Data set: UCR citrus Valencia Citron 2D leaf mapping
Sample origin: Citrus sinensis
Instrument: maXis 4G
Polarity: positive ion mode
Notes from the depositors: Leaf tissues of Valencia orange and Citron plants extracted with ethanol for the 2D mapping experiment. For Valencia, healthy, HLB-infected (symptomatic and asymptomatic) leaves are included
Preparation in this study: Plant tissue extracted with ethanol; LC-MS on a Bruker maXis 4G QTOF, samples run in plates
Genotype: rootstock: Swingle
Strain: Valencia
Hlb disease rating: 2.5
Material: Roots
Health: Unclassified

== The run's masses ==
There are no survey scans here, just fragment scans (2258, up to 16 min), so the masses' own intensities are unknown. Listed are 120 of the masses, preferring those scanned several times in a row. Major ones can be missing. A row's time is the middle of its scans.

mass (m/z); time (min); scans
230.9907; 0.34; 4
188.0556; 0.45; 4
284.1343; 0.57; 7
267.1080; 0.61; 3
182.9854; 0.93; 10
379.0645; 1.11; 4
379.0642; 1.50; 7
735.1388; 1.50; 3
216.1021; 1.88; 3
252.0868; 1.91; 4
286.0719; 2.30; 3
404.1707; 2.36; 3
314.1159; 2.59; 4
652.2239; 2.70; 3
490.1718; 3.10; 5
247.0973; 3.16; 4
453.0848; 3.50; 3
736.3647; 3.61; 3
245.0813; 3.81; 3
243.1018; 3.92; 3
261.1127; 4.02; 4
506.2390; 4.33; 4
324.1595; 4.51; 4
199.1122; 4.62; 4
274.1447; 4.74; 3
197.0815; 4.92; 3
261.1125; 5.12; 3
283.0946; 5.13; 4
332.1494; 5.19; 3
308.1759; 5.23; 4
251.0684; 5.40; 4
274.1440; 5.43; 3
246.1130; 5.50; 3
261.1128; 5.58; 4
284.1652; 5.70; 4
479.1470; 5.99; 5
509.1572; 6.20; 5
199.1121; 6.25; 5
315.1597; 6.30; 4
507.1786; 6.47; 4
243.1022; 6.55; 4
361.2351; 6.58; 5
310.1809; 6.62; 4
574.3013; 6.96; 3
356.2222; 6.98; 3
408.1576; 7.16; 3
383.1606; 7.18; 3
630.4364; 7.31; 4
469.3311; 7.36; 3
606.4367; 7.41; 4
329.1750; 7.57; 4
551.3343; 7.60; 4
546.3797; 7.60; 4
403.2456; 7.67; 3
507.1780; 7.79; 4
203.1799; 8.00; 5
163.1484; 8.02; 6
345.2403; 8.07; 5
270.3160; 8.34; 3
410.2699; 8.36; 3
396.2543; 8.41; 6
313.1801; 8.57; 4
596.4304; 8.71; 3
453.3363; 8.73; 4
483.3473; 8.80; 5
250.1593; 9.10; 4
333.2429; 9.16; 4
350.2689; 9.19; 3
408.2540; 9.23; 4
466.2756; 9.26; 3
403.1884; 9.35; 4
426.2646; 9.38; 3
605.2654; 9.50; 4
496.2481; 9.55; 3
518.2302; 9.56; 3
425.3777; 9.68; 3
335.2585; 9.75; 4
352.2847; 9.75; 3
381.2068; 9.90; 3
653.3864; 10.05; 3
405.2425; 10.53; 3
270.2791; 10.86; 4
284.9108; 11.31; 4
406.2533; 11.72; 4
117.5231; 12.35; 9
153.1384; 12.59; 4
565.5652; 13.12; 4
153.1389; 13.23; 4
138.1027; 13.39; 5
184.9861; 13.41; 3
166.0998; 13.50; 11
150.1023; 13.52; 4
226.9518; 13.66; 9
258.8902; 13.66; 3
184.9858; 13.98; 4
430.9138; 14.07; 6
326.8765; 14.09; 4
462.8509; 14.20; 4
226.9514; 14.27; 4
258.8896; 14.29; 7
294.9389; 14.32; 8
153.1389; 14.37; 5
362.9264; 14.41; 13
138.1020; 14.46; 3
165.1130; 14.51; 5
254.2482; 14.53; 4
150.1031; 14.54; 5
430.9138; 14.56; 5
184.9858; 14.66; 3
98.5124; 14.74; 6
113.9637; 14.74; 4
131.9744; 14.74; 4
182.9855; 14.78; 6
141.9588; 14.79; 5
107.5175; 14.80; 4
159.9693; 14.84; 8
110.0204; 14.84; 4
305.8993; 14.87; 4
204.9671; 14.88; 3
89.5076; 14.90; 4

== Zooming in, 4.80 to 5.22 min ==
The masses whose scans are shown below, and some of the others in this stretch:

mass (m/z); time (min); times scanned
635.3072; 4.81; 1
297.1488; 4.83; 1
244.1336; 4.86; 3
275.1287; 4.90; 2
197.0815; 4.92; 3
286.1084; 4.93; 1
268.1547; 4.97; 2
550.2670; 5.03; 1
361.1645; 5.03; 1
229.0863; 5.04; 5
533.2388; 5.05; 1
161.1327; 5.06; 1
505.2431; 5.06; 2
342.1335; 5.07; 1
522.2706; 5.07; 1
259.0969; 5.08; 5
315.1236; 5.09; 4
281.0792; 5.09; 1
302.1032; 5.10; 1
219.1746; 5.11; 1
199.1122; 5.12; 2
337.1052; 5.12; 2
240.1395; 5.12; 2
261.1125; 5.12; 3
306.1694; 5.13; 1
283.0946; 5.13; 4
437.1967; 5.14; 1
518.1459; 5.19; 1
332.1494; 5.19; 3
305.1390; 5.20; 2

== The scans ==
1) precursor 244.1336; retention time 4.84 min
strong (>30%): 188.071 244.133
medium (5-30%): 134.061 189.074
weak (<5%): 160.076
Likely formula C15H17NO2 ([M+H]+, ion C15H18NO2+). (p = 0.99). Likely class: Quinolines and derivatives.
Possible structures for C15H17NO2 [M+H]+ (probability):
  Cn1c(=O)c2c(c3ccccc31)OC(C)(C)CC2, p=0.20
  not listed, p=0.80
Annotated peaks:
  244.133 C15H18NO2+ (precursor)
  188.071 C11H10NO2+ loss of C4H8
  134.061 C8H8NO+

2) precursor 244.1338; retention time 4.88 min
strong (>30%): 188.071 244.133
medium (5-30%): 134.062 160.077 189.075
Likely formula C15H17NO2 ([M+H]+, ion C15H18NO2+). (p = 0.99).
Possible structures for C15H17NO2 [M+H]+ (probability):
  Cn1c(=O)c2c(c3ccccc31)OC(C)(C)CC2, p=0.20
  not listed, p=0.80
Annotated peaks:
  244.133 C15H18NO2+ (precursor)
  188.071 C11H10NO2+ loss of C4H8
  160.077 C10H10NO+ loss of C5H8O

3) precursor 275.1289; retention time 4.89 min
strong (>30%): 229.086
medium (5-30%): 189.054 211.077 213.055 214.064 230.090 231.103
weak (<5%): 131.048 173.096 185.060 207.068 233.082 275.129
Likely formula C16H18O4 ([M+H]+, ion C16H19O4+). (p = 0.98).
Possible structures for C16H18O4 [M+H]+ (probability):
  CCOC(C)(C)C=Cc1cc2ccc(=O)oc2cc1O (in silico), p=0.06
  CCOC(C)(C)C1Cc2cc3ccc(=O)oc3cc2O1 (in silico), p=0.05
  CCOC1Cc2cc3ccc(=O)oc3cc2OC1(C)C (in silico), p=0.03
  not listed, p=0.86
Annotated peaks:
  275.129 C16H19O4+ (precursor)
  229.086 C14H13O3+ loss of C2H6O
  214.064 C13H10O3+•
  213.055 C13H9O3+
  189.054 C11H9O3+ loss of C5H10O

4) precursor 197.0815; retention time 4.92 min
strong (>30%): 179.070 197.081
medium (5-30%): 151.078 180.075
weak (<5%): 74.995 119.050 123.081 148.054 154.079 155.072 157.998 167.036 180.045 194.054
Likely formula C10H12O4 ([M+H]+, ion C10H13O4+). This scan alone may not settle the call. (p = 0.87).
Possible structures for C10H12O4 [M+H]+ (probability):
  Xanthoxylin, COc1cc(O)c(C(C)=O)c(OC)c1, p=0.21
  2',6'-Dimethoxy-4'-hydroxyacetophenone, COc1cc(O)cc(OC)c1C(C)=O, p=0.05
  Ebracteolata cpd B, COc1cc(O)c(C)c(O)c1C(C)=O, p=0.03
  not listed, p=0.71
Annotated peaks:
  197.081 C10H13O4+ (precursor)
  179.070 C10H11O3+ loss of H2O
  123.081 C8H11O+ loss of C2H2O3
  119.050 C8H7O+ loss of C2H6O3

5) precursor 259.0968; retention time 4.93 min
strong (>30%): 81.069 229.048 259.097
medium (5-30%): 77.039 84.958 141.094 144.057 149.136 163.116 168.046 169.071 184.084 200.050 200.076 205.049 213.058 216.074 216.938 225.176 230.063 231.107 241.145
Composition C15H15O4+; not identified further. This scan alone may not settle the call.

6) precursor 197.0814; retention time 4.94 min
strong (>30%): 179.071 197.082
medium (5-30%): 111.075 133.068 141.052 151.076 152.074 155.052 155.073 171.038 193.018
Tentatively Xanthoxylin, COc1cc(O)c(C(C)=O)c(OC)c1 (C10H12O4, [M+H]+).

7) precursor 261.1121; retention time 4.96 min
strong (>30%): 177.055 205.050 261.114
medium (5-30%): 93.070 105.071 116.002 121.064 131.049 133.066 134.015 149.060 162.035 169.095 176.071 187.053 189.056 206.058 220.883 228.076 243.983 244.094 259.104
Likely formula C15H16O4 ([M+H]+, ion C15H17O4+). (p = 0.83).
Possible structures for C15H16O4 [M+H]+ (probability):
  6-hydroxy-7-methoxy-3-(3-methylbut-2-enyl)chromen-2-one, COc1cc2oc(=O)c(CC=C(C)C)cc2cc1O, p=0.07
  5-hydroxy-7-methoxy-6-(3-methylbut-2-enyl)chromen-2-one, COc1cc2oc(=O)ccc2c(O)c1CC=C(C)C, p=0.06
  Apigravin, COc1c(O)c(CC=C(C)C)cc2ccc(=O)oc12, p=0.04
  not listed, p=0.83
Annotated peaks:
  261.114 C15H17O4+ (precursor)
  206.058 C11H10O4+•
  205.050 C11H9O4+ loss of C4H8
  189.056 C11H9O3+ loss of C4H8O
  177.055 C10H9O3+ loss of C5H8O
  149.060 C9H9O2+
  133.066 C9H9O+
  131.049 C9H7O+
  105.071 C8H9+
  93.070 C7H9+

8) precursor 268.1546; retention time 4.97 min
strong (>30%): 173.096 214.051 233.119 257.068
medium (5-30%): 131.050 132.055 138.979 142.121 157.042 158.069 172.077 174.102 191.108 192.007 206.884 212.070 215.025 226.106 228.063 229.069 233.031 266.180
Ion formula probably C14H22NO4+. (p = 0.68).
Annotated peaks:
  233.119 C14H17O3+ loss of H2O + NH3
  191.108 C12H15O2+ loss of C2H7NO2
  173.096 C12H13O+
  172.077 C11H10NO+
  131.050 C9H7O+

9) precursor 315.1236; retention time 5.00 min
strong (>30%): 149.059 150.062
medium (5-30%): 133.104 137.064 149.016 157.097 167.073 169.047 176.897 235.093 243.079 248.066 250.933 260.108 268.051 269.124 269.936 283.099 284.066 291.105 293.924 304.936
Ion formula probably C18H19O5+. This scan alone may not settle the call.

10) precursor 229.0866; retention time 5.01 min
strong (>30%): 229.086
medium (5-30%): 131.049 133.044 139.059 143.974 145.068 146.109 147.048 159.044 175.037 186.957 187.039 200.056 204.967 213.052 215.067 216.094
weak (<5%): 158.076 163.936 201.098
Composition C14H13O3+; not identified further.

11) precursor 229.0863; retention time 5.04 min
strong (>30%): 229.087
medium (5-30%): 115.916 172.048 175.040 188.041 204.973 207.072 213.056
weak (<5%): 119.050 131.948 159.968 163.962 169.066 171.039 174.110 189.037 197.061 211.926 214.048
Composition C14H13O3+; not identified further. This scan alone may not settle the call.

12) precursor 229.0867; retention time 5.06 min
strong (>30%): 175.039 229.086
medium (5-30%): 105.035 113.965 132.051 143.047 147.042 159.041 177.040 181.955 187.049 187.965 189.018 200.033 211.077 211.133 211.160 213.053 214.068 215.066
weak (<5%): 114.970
Composition C14H13O3+; not identified further.

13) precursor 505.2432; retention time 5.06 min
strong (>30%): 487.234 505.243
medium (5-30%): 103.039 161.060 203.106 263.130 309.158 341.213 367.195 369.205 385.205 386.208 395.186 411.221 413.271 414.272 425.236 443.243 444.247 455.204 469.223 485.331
Likely formula C27H36O9 ([M+H]+, ion C27H37O9+).

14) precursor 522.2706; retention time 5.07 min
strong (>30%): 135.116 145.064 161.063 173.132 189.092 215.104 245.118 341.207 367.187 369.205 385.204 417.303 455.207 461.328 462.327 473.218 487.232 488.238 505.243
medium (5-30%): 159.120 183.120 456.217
Appears at about the same time as scan 13, and the two masses fit one molecule, C27H36O9, as [M+H]+ there and [M+NH4]+ here. That would make the ion C27H40NO9+.

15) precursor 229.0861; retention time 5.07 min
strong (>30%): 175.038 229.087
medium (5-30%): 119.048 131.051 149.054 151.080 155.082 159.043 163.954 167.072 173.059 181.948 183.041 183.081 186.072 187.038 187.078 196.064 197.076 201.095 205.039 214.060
Ion formula probably C14H13O3+.

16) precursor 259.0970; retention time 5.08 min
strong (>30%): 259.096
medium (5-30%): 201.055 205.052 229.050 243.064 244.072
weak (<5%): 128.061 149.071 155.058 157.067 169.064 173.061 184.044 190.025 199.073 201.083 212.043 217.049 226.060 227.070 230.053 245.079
Composition C15H15O4+; not identified further. (p = 1.00). Likely class: Coumarins and derivatives.
Possible structures for C15H14O4 [M+H]+ (probability):
  Xanthoxyletin, COc1c2c(cc3oc(=O)ccc13)OC(C)(C)C=C2, p=0.25
  Luvangetin, COc1c2c(cc3ccc(=O)oc13)C=CC(C)(C)O2, p=0.14
  Alloxanthoxyletin, COc1cc2oc(=O)ccc2c2c1C=CC(C)(C)O2, p=0.06
  5-Methoxyseselin, COc1cc2c(c3oc(=O)ccc13)C=CC(C)(C)O2, p=0.06
  4-methoxy-8,8-dimethylpyrano[2,3-f]chromen-2-one, COc1cc(=O)oc2c3c(ccc12)OC(C)(C)C=C3, p=0.04
  not listed, p=0.45
Annotated peaks:
  259.096 C15H15O4+ (precursor)
  229.050 C13H9O4+ loss of C2H6
  227.070 C14H11O3+ loss of CH4O
  201.055 C12H9O3+ loss of C3H6O
  169.064 C12H9O+ loss of C3H6O3
  128.061 C10H8+•

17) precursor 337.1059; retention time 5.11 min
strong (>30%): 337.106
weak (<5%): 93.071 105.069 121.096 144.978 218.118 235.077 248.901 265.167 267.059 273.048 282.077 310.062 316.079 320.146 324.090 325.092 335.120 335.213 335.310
Ion formula probably C18H18NaO5+. This ion alone may not settle the call.

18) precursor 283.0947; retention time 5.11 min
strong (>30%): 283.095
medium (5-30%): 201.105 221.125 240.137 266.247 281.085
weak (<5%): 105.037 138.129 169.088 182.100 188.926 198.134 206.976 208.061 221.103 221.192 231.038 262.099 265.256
Appears at about the same time as scan 7, and together they fit one molecule, C15H16O4, as [M+H]+ there and [M+Na]+ here. So this ion is probably C15H16NaO4+.

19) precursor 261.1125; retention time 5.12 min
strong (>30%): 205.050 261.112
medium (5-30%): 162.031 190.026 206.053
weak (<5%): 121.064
Composition C15H17O4+; not identified further. (p = 1.00). Likely class: Coumarins and derivatives.
Annotated peaks:
  261.112 C15H17O4+ (precursor)
  205.050 C11H9O4+ loss of C4H8
  190.026 C10H6O4+•

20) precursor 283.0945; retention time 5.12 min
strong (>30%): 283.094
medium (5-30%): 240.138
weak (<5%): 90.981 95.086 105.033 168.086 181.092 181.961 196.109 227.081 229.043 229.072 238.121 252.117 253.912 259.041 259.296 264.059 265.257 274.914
Comes out with scan 7, and together they fit one molecule, C15H16O4, as [M+H]+ there and [M+Na]+ here. That would make the ion C15H16NaO4+.

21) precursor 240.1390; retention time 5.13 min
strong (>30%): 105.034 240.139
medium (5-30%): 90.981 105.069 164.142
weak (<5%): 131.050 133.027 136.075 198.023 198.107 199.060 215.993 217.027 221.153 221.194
Ion formula probably C16H18NO+. (p = 0.63).
Annotated peaks:
  240.139 C16H18NO+ (precursor)
  136.075 C8H10NO+
  131.050 C9H7O+
  105.069 C8H9+
  105.034 C7H5O+

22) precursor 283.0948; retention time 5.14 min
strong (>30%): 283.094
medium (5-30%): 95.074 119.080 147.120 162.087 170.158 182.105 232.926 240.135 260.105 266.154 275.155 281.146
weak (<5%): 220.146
Appears at about the same time as scan 7, and together they fit one molecule, C15H16O4, as [M+H]+ there and [M+Na]+ here. The ion is then C15H16NaO4+.

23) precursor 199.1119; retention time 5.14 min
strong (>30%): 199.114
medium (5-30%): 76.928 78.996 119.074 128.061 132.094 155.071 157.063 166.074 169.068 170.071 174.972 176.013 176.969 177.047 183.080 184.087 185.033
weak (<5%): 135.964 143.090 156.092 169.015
Composition C14H15O+; not identified further. This scan alone may not settle the call.

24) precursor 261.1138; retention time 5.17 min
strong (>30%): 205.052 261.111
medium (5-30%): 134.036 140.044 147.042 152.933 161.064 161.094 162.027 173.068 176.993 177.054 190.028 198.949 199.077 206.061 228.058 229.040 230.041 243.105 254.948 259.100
Mass differences fit C4H8 to 205.052.

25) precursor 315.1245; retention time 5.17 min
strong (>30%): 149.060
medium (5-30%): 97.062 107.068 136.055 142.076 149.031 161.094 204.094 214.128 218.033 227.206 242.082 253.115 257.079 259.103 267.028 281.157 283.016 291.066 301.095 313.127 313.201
Likely Diethylene glycol dibenzoate, O=C(OCCOCCOC(=O)c1ccccc1)c1ccccc1 (C18H18O5, [M+H]+). This scan alone may not settle the call. (p = 0.82).
Possible structures for C18H18O5 [M+H]+ (probability):
  Diethylene glycol dibenzoate, O=C(OCCOCCOC(=O)c1ccccc1)c1ccccc1, p=0.82
  not listed, p=0.18
Annotated peaks:
  149.060 C9H9O2+

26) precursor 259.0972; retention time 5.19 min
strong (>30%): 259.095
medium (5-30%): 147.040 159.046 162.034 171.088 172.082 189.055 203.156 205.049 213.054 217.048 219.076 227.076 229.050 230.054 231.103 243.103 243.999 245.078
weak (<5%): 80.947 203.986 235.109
Mass differences fit CO to 231.103, C2H6O to 213.054. Low-mass fragments fit 171.088 C6H11N4O2+.

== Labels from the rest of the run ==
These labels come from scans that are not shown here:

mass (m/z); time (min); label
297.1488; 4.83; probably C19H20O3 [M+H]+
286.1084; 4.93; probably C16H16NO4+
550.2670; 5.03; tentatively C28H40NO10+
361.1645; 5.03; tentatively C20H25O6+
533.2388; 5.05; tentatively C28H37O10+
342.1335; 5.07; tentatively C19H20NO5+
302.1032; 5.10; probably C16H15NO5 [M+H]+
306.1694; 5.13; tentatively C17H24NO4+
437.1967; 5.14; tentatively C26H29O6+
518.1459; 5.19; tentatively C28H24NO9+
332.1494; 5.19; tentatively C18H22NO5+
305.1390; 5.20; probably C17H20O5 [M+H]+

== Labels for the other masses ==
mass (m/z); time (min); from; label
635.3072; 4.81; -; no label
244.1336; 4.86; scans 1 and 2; probably C15H17NO2 [M+H]+
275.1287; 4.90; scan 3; probably C16H18O4 [M+H]+
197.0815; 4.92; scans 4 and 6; tentatively Xanthoxylin, C10H12O4 [M+H]+
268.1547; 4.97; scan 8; tentatively C14H22NO4+
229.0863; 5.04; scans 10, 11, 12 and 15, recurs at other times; probably C14H13O3+ (perhaps background, or a peak's tail)
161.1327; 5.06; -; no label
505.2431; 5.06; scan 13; probably C27H36O9 [M+H]+
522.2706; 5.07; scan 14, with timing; probably [M+NH4]+ of the molecule that gives 505.2431 (C27H36O9)
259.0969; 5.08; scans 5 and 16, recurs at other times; probably C15H15O4+ (perhaps background, or a peak's tail)
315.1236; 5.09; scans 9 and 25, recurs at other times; likely Diethylene glycol dibenzoate, C18H18O5 [M+H]+, usually a lab contaminant (perhaps background, or a peak's tail)
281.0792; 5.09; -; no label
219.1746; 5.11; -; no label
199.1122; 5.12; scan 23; probably C14H15O+
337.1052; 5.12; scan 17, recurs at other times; tentatively C18H18NaO5+ (perhaps background, or a peak's tail)
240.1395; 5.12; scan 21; tentatively C16H18NO+
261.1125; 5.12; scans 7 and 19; probably C15H16O4 [M+H]+
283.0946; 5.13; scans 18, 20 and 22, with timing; probably [M+Na]+ of the molecule that gives 261.1125 (C15H16O4)

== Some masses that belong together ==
- At 5.06 min, 2 masses probably come from one molecule, C27H36O9: 505.2431 [M+H]+ and 522.2706 [M+NH4]+.
- At 5.12 min, 2 masses probably come from one molecule, C15H16O4: 261.1125 [M+H]+ and 283.0946 [M+Na]+.